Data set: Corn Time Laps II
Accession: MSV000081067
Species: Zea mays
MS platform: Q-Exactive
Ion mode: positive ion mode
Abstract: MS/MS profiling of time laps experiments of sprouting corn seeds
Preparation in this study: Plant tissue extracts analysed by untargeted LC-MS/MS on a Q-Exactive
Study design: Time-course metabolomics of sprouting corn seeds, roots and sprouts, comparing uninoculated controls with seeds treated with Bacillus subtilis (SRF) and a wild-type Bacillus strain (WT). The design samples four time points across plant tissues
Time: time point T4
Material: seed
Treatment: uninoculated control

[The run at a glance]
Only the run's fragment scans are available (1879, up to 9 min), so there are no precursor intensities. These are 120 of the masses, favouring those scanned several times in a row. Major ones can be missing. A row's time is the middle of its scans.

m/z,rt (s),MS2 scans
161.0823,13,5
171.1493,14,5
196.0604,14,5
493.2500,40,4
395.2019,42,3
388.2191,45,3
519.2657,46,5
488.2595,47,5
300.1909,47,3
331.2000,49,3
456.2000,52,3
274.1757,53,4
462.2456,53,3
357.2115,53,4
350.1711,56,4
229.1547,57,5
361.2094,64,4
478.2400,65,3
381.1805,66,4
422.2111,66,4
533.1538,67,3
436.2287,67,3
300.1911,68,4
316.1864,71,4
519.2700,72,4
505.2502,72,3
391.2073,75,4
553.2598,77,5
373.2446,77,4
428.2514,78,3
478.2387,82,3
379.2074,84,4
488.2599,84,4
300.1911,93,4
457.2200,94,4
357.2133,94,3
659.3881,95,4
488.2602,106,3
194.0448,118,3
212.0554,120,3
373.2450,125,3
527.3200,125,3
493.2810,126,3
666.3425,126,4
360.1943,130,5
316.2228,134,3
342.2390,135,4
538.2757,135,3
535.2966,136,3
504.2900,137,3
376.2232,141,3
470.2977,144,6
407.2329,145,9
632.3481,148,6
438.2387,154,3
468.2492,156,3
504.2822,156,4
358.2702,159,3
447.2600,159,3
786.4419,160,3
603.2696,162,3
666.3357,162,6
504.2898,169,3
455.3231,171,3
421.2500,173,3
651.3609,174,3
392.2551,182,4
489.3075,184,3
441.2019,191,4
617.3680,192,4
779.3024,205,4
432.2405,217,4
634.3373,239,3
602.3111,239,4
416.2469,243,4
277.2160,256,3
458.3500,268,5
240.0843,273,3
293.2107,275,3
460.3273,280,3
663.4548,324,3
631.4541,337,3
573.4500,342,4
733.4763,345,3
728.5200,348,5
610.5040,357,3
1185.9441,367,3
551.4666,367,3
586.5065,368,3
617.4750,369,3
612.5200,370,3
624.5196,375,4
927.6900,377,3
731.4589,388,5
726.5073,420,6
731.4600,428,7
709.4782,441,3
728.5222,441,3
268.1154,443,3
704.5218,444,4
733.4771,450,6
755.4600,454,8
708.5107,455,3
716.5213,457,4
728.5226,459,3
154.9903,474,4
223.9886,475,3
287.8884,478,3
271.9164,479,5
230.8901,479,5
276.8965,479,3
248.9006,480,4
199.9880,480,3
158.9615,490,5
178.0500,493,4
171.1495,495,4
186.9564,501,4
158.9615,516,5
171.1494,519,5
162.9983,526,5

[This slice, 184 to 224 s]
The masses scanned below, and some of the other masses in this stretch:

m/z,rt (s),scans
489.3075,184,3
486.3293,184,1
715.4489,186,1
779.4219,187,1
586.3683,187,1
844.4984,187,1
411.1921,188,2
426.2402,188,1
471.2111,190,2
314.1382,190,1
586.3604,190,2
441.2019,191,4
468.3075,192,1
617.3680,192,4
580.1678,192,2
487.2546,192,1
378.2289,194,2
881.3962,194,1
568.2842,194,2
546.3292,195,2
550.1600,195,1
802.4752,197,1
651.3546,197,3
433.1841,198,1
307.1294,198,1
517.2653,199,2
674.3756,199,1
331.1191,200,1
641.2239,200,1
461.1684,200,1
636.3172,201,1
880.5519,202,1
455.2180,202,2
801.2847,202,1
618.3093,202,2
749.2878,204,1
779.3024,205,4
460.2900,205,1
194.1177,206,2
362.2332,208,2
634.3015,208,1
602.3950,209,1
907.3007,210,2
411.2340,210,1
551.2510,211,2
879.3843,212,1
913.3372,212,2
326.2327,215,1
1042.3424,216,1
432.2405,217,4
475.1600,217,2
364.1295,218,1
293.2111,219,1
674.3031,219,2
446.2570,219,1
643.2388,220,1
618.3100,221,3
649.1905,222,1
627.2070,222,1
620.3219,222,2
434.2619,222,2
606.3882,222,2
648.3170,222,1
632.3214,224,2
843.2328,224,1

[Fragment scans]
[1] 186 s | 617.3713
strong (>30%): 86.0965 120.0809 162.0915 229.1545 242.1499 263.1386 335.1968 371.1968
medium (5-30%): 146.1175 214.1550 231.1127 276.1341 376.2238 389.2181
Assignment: Small ions: 120.0809 C8H10N+, 86.0965 C5H12N+. Possible markers: 120.0809 (phenylalanine immonium), 86.0965 (leucine or isoleucine immonium).

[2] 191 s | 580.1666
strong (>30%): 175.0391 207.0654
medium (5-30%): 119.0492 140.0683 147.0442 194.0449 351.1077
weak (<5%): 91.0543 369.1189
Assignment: C26H30NO14+; most likely C26H29NO14 as [M+H]+. No structure assigned. Likely class: Cinnamic acids and derivatives.
Peak assignments:
  119.0492 C8H7O+
  147.0442 C9H7O2+
  175.0391 C10H7O3+
  194.0449 C9H8NO4+
  207.0654 C11H11O4+
  351.1077 C17H19O8+

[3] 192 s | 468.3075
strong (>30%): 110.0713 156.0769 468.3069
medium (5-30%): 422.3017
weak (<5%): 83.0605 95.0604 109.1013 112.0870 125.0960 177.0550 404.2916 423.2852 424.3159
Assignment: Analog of *NC(Cc1cnc[nH]1)C(=O)O with * = one 13:1 alkyl chain; mass difference +132.0423, +C5H8O4. Likely C24H41N3O6, observed as [M+H]+. Treat the relationship as a lead only.
Peak assignments:
  83.0605 C4H7N2+
  95.0604 C5H7N2+
  110.0713 C5H8N3+
  112.0870 C5H10N3+
  156.0769 C6H10N3O2+
  422.3017 C23H40N3O4+ (loss of CH2O2)
  424.3159 C23H42N3O4+ (loss of CO2)
  468.3069 C24H42N3O6+ (precursor)

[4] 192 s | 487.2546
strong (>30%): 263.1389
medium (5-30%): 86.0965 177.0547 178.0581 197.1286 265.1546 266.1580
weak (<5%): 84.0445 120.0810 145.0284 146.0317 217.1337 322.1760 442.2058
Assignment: C25H35N4O6+; most likely C25H34N4O6 as [M+H]+. No structure assigned.
Peak assignments:
  86.0965 C5H12N+
  145.0284 C9H5O2+
  177.0547 C10H9O3+
  197.1286 C10H17N2O2+
  263.1389 C14H19N2O3+
  265.1546 C14H21N2O3+

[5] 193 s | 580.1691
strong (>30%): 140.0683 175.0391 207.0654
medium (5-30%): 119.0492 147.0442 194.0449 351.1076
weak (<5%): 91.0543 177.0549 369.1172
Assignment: Best ion formula, uncertain: C26H30NO14+.
Peak assignments:
  119.0492 C8H7O+
  147.0442 C9H7O2+
  175.0391 C10H7O3+
  194.0449 C9H8NO4+
  207.0654 C11H11O4+
  351.1076 C17H19O8+

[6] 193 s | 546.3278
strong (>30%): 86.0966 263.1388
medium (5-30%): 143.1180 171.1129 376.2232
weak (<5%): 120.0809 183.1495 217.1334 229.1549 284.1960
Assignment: C28H44N5O6+; most likely C28H43N5O6 as [M+H]+. No structure assigned.
Peak assignments:
  86.0966 C5H12N+
  143.1180 C7H15N2O+
  171.1129 C8H15N2O2+
  263.1388 C14H19N2O3+
  376.2232 C20H30N3O4+

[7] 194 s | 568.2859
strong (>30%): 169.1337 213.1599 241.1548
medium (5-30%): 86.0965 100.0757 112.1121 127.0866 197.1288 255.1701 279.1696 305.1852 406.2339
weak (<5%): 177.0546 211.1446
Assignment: Mass differences fit C6H10O5 to 406.2339. Small ions: 112.1121 C7H14N+, 86.0965 C5H12N+. Possible markers: 86.0965 (leucine or isoleucine immonium).

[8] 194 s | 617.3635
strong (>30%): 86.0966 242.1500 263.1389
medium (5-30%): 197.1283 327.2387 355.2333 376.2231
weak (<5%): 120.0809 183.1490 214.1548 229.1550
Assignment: C31H49N6O7+; most likely C31H48N6O7 as [M+H]+. No structure assigned. This scan alone may not settle the call.
Peak assignments:
  86.0966 C5H12N+
  197.1283 C10H17N2O2+
  242.1500 C11H20N3O3+
  263.1389 C14H19N2O3+
  327.2387 C16H31N4O3+
  355.2333 C17H31N4O4+
  376.2231 C20H30N3O4+

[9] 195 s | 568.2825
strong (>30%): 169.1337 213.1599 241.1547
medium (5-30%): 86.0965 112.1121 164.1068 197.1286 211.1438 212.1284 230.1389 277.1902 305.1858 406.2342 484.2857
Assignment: Small ions: 112.1121 C7H14N+, 86.0965 C5H12N+. Possible markers: 86.0965 (leucine or isoleucine immonium).

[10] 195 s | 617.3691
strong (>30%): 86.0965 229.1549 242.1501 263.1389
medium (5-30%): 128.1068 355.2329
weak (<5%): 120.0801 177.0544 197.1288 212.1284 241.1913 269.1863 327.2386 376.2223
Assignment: Best ion formula, uncertain: C31H49N6O7+. This scan alone may not settle the call.
Peak assignments:
  86.0965 C5H12N+
  128.1068 C7H14NO+
  229.1549 C11H21N2O3+
  242.1501 C11H20N3O3+
  263.1389 C14H19N2O3+
  355.2329 C17H31N4O4+
  376.2223 C20H30N3O4+

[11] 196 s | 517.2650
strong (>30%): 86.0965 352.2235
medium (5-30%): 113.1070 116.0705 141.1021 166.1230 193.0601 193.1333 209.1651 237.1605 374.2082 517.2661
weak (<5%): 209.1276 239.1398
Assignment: Small ions: 116.0705 C5H10NO2+, 113.1070 C6H13N2+, 86.0965 C5H12N+. Possible markers: 86.0965 (leucine or isoleucine immonium).

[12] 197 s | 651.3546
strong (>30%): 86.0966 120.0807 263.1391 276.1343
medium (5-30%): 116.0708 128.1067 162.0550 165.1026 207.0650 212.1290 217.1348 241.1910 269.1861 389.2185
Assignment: Small ions: 120.0807 C8H10N+, 116.0708 C5H10NO2+, 86.0966 C5H12N+. Possible markers: 120.0807 (phenylalanine immonium), 86.0966 (leucine or isoleucine immonium).

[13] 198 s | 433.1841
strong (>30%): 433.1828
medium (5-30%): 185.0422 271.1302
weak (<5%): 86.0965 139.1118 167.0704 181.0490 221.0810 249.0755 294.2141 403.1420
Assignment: Best ion formula, uncertain: C21H30NaO8+.
Peak assignments:
  181.0490 C9H9O4+
  185.0422 C6H10NaO5+
  271.1302 C15H20NaO3+
  433.1828 C21H30NaO8+ (precursor)

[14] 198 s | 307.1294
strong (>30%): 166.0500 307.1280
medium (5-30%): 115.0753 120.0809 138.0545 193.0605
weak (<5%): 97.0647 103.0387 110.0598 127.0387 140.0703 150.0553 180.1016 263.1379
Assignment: Best ion formula, uncertain: C15H19N2O5+. Another ion of the same compound would help confirm this.
Peak assignments:
  97.0647 C6H9O+
  110.0598 C6H8NO+
  115.0753 C6H11O2+
  120.0809 C8H10N+
  138.0545 C7H8NO2+
  166.0500 C8H8NO3+
  193.0605 C9H9N2O3+
  263.1379 C14H19N2O3+ (loss of CO2)
  307.1280 C15H19N2O5+ (precursor)

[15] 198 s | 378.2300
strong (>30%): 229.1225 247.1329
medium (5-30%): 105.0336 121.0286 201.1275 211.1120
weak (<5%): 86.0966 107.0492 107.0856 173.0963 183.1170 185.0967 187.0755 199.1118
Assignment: Best ion formula, uncertain: C21H32NO5+.
Peak assignments:
  105.0336 C7H5O+
  107.0856 C8H11+
  121.0286 C7H5O2+
  183.1170 C14H15+
  185.0967 C13H13O+
  201.1275 C14H17O+
  229.1225 C15H17O2+
  247.1329 C15H19O3+

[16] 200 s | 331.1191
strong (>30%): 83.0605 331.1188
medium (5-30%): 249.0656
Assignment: Tentatively Auranthine, O=C1NC2CCc3nc4ccccc4c(=O)n3C2=Nc2ccccc21 (C19H14N4O2, [M+H]+). Likely class: Benzodiazepines.
Structure candidates for C19H14N4O2 [M+H]+, most likely first:
  Auranthine, O=C1NC2CCc3nc4ccccc4c(=O)n3C2=Nc2ccccc21 0.58
  Cn1cncc1C1(O)c2ccccc2-n2c1nc1ccccc1c2=O (in silico) 0.03
  N#CCCC1NC(=O)c2ccccc2-n2c1nc1ccccc1c2=O 0.03
  none of these 0.36
Peak assignments:
  83.0605 C4H7N2+
  249.0656 C15H9N2O2+ (loss of C4H6N2)
  331.1188 C19H15N4O2+ (precursor)

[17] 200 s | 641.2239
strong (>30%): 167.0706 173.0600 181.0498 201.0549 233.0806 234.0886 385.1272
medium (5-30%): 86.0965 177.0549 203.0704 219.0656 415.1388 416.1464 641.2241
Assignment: Small ions: 86.0965 C5H12N+. Possible markers: 86.0965 (leucine or isoleucine immonium).

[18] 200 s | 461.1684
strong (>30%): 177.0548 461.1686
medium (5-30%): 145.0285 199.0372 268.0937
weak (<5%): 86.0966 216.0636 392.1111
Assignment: C24H26N2NaO6+; most likely C24H26N2O6 as [M+Na]+. No structure assigned.
Structure candidates for C24H26N2O6 [M+Na]+, most likely first:
  COc1cc(C=CC(=O)NCC=CCNC(=O)C=Cc2ccc(O)c(OC)c2)ccc1O (in silico) 0.10
  COc1cc(C=CC(=O)NC2CCC2NC(=O)C=Cc2ccc(O)c(OC)c2)ccc1O (in silico) 0.05
  COc1ccc(C=CC(=O)NC2CC(NC(=O)C=Cc3ccc(OC)c(O)c3)C2)cc1O 0.04
  COc1cc(C=CC(=O)N2CCN(C(=O)C=Cc3ccc(O)c(OC)c3)CC2)ccc1O 0.03
  none of these 0.78
Peak assignments:
  145.0285 C9H5O2+
  177.0548 C10H9O3+
  199.0372 C10H8NaO3+
  216.0636 C10H11NNaO3+
  268.0937 C14H15NNaO3+
  461.1686 C24H26N2NaO6+ (precursor)

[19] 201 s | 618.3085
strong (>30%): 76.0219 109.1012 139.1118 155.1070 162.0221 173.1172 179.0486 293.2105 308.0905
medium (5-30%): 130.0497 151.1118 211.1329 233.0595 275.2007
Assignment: C28H48N3O10S+; most likely C28H47N3O10S as [M+H]+. No structure assigned. Likely class: Carboxylic acids and derivatives.
Peak assignments:
  76.0219 C2H6NS+
  109.1012 C8H13+
  130.0497 C5H8NO3+
  139.1118 C9H15O+
  151.1118 C10H15O+
  155.1070 C9H15O2+
  162.0221 C5H8NO3S+
  173.1172 C9H17O3+
  211.1329 C12H19O3+
  275.2007 C18H27O2+
  293.2105 C18H29O3+

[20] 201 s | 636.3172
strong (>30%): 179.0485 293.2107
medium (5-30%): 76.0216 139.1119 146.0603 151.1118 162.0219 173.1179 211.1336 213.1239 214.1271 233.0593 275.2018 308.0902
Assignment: C28H50N3O11S+; most likely C28H49N3O11S as [M+H]+. No structure assigned.
Peak assignments:
  76.0216 C2H6NS+
  139.1119 C9H15O+
  146.0603 C9H8NO+
  151.1118 C10H15O+
  162.0219 C5H8NO3S+
  173.1179 C9H17O3+
  211.1336 C12H19O3+
  213.1239 C10H17N2O3+
  214.1271 C11H20NOS+
  275.2018 C18H27O2+
  293.2107 C18H29O3+

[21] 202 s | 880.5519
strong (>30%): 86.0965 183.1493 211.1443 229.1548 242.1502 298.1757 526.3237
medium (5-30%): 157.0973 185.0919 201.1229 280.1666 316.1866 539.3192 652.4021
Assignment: Best ion formula, uncertain: C42H74N9O11+.
Peak assignments:
  86.0965 C5H12N+
  157.0973 C7H13N2O2+
  183.1493 C10H19N2O+
  185.0919 C8H13N2O3+
  201.1229 C9H17N2O3+
  211.1443 C11H19N2O2+
  229.1548 C11H21N2O3+
  242.1502 C11H20N3O3+
  280.1666 C14H22N3O3+

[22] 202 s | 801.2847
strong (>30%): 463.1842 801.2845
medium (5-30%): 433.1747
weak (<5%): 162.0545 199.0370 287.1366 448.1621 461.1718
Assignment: C40H46N2NaO14+; most likely C40H46N2O14 as [M+Na]+. No structure assigned. Likely class: Cinnamic acids and derivatives. Another ion of the same compound would help confirm this.
Peak assignments:
  448.1621 C22H26NO9+
  801.2845 C40H46N2NaO14+ (precursor)

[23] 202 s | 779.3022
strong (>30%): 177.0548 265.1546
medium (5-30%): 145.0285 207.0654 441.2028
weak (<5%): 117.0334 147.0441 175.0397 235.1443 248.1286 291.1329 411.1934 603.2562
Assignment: Comes out with scan 22, and together they fit one molecule, C40H46N2O14, as [M+Na]+ there and [M+H]+ here. So this ion is probably C40H47N2O14+.
Peak assignments:
  145.0285 C9H5O2+
  177.0548 C10H9O3+
  207.0654 C11H11O4+
  265.1546 C14H21N2O3+
  441.2028 C24H29N2O6+

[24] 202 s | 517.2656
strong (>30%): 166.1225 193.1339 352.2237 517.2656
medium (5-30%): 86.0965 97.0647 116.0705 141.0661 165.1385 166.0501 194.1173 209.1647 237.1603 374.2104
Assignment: Small ions: 165.1385 C10H17N2+, 116.0705 C5H10NO2+, 86.0965 C5H12N+. Possible markers: 86.0965 (leucine or isoleucine immonium).

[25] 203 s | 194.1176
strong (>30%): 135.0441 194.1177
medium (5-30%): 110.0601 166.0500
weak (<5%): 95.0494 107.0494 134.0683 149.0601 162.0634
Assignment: Tentatively 2-phenyl-2-(propylamino)acetic acid, CCCNC(C(=O)O)c1ccccc1 (C11H15NO2, [M+H]+).
Structure candidates for C11H15NO2 [M+H]+, most likely first:
  2-phenyl-2-(propylamino)acetic acid, CCCNC(C(=O)O)c1ccccc1 0.68
  none of these 0.32
Peak assignments:
  107.0494 C7H7O+ (loss of C4H9NO)
  110.0601 C6H8NO+ (loss of C5H8O)
  135.0441 C8H7O2+ (loss of C3H9N)
  194.1177 C11H16NO2+ (precursor)

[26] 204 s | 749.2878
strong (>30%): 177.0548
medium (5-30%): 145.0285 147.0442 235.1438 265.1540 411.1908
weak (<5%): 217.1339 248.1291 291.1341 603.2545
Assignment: The ion is best explained as C32H50N2O16P+.
Peak assignments:
  145.0285 C9H5O2+
  147.0442 C9H7O2+
  177.0548 C10H9O3+
  235.1438 C13H19N2O2+
  265.1540 C14H21N2O3+

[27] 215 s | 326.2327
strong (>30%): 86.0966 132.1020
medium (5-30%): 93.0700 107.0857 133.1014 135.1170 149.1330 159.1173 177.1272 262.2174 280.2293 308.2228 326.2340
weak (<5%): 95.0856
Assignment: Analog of 3-hydroxylauroyl leucine (CCCCCCCCCC(O)CC(=O)NC(CC(C)C)C(=O)O); mass difference -4.0313, -H4. Likely C18H31NO4, observed as [M+H]+. Suggests four fewer hydrogens (two more double bonds or rings). Treat the relationship as a lead only.
Peak assignments:
  86.0966 C5H12N+
  93.0700 C7H9+
  95.0856 C7H11+
  107.0857 C8H11+
  132.1020 C6H14NO2+
  159.1173 C12H15+
  177.1272 C12H17O+
  262.2174 C17H28NO+ (loss of CH2O2 + H2O)
  308.2228 C18H30NO3+ (loss of H2O)
  326.2340 C18H32NO4+ (precursor)

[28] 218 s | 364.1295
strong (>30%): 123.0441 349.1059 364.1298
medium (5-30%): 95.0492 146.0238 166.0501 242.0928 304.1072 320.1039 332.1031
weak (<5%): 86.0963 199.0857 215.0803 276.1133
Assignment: Tentatively Circumdatin B, COC1=Cc2c(nc3n(c2=O)-c2ccccc2C(=O)N2CCCC32)OC=C1 (C20H17N3O4, [M+H]+).
Structure candidates for C20H17N3O4 [M+H]+, most likely first:
  Circumdatin B, COC1=Cc2c(nc3n(c2=O)-c2ccccc2C(=O)N2CCCC32)OC=C1 0.57
  none of these 0.43
Peak assignments:
  95.0492 C6H7O+
  123.0441 C7H7O2+
  166.0501 C8H8NO3+
  199.0857 C12H11N2O+
  242.0928 C13H12N3O2+
  304.1072 C18H14N3O2+ (loss of C2H4O2)
  320.1039 C18H14N3O3+ (loss of C2H4O)
  332.1031 C19H14N3O3+ (loss of CH4O)
  349.1059 C19H15N3O4+•
  364.1298 C20H18N3O4+ (precursor)

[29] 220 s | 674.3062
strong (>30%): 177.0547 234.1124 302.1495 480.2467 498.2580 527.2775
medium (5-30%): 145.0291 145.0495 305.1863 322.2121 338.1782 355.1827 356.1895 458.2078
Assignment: C37H44N3O9+; most likely C37H43N3O9 as [M+H]+. No structure assigned. Likely class: Cinnamic acids and derivatives.
Structure candidates for C37H43N3O9 [M+H]+, most likely first:
  N(1),N(5),N(10)-triferuloyl spermidine, COc1cc(C=CC(=O)NCCCCN(CCCNC(=O)C=Cc2ccc(O)c(OC)c2)C(=O)C=Cc2ccc(O)c(OC)c2)ccc1O 0.53
  COc1cc(C=CC(=O)C(CCCNCCCN)N(C(=O)C=Cc2ccc(O)c(OC)c2)C(=O)C=Cc2ccc(O)c(OC)c2)ccc1O 0.04
  none of these 0.43
Peak assignments:
  145.0291 C9H5O2+
  145.0495 C6H9O4+
  177.0547 C10H9O3+
  234.1124 C13H16NO3+
  302.1495 C16H20N3O3+
  305.1863 C17H25N2O3+
  322.2121 C17H28N3O3+
  355.1827 C24H23N2O+
  356.1895 C14H30NO9+
  458.2078 C27H28N3O4+
  498.2580 C27H36N3O6+

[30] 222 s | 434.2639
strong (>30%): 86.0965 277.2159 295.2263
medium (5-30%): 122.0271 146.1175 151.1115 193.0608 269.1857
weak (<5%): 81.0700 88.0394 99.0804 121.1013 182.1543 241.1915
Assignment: Best ion formula, uncertain: C23H36N3O5+.
Peak assignments:
  86.0965 C5H12N+
  146.1175 C7H16NO2+
  151.1115 C10H15O+
  182.1543 C11H20NO+
  193.0608 C9H9N2O3+
  269.1857 C14H25N2O3+
  277.2159 C18H29O2+
  295.2263 C18H31O3+

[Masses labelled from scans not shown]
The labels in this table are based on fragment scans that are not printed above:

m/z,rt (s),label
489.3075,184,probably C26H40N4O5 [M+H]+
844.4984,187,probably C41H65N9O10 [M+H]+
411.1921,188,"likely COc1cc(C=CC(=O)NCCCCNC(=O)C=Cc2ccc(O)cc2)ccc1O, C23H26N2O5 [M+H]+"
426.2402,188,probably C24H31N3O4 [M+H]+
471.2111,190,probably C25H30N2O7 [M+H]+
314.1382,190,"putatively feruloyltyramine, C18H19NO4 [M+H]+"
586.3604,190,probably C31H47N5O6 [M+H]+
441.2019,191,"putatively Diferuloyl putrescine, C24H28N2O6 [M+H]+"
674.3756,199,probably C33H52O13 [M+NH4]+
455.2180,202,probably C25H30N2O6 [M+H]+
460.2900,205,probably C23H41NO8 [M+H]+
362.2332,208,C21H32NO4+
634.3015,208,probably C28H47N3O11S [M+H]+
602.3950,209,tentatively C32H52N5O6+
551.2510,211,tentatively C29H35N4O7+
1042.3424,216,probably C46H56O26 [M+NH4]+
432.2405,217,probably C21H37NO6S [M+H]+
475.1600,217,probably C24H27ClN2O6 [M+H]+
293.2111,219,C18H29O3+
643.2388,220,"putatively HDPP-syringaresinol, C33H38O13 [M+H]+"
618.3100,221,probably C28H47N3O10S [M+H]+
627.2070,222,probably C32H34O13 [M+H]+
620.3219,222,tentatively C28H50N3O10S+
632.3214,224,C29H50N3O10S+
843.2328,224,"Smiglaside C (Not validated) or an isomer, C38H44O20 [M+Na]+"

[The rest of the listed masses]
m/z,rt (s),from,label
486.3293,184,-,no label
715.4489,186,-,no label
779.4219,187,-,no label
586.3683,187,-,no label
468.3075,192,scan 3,probably C24H41N3O6 [M+H]+
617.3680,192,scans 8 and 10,probably C31H48N6O7 [M+H]+
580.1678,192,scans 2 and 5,probably C26H29NO14 [M+H]+
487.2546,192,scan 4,probably C25H34N4O6 [M+H]+
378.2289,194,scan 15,tentatively C21H32NO5+
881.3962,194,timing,probably [2M+H]+ of the molecule that gives 441.2019 (putatively Diferuloyl putrescine)
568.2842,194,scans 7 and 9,no label
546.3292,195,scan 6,probably C28H43N5O6 [M+H]+
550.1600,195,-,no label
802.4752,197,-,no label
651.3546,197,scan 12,no label
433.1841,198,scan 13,tentatively C21H30NaO8+
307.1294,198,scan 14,tentatively C15H19N2O5+
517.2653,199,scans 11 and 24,no label
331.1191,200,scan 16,"tentatively Auranthine, C19H14N4O2 [M+H]+"
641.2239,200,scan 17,no label
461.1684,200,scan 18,probably C24H26N2O6 [M+Na]+
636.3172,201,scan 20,probably C28H49N3O11S [M+H]+
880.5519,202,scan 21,tentatively C42H74N9O11+
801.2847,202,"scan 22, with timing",probably [M+Na]+ of the molecule that gives 779.3024 (C40H46N2O14)
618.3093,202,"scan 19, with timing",probably [M+H-H2O]+ of the molecule that gives 636.3172 (C28H49N3O11S)
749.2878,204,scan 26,C32H50N2O16P+
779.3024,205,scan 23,probably C40H46N2O14 [M+H]+
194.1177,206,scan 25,"tentatively 2-phenyl-2-(propylamino)acetic acid, C11H15NO2 [M+H]+"
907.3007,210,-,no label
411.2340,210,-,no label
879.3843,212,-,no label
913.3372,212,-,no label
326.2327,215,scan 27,probably C18H31NO4 [M+H]+
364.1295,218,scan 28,"tentatively Circumdatin B, C20H17N3O4 [M+H]+"
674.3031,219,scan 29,probably C37H43N3O9 [M+H]+
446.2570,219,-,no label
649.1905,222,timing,probably [M+Na]+ of the molecule that gives 627.2070 (C32H34O13)
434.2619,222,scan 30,tentatively C23H36N3O5+
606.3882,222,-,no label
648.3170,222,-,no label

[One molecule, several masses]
- At 191 s, 2 masses probably come from one molecule, putatively Diferuloyl putrescine (C24H28N2O6): 441.2019 [M+H]+ and 881.3962 [2M+H]+.
- At 201 s, 2 masses probably come from one molecule, C28H49N3O11S: 636.3172 [M+H]+ and 618.3093 [M+H-H2O]+.
- At 205 s, 2 masses probably come from one molecule, C40H46N2O14: 779.3024 [M+H]+ and 801.2847 [M+Na]+.
- At 222 s, 2 masses probably come from one molecule, C32H34O13: 627.2070 [M+H]+ and 649.1905 [M+Na]+.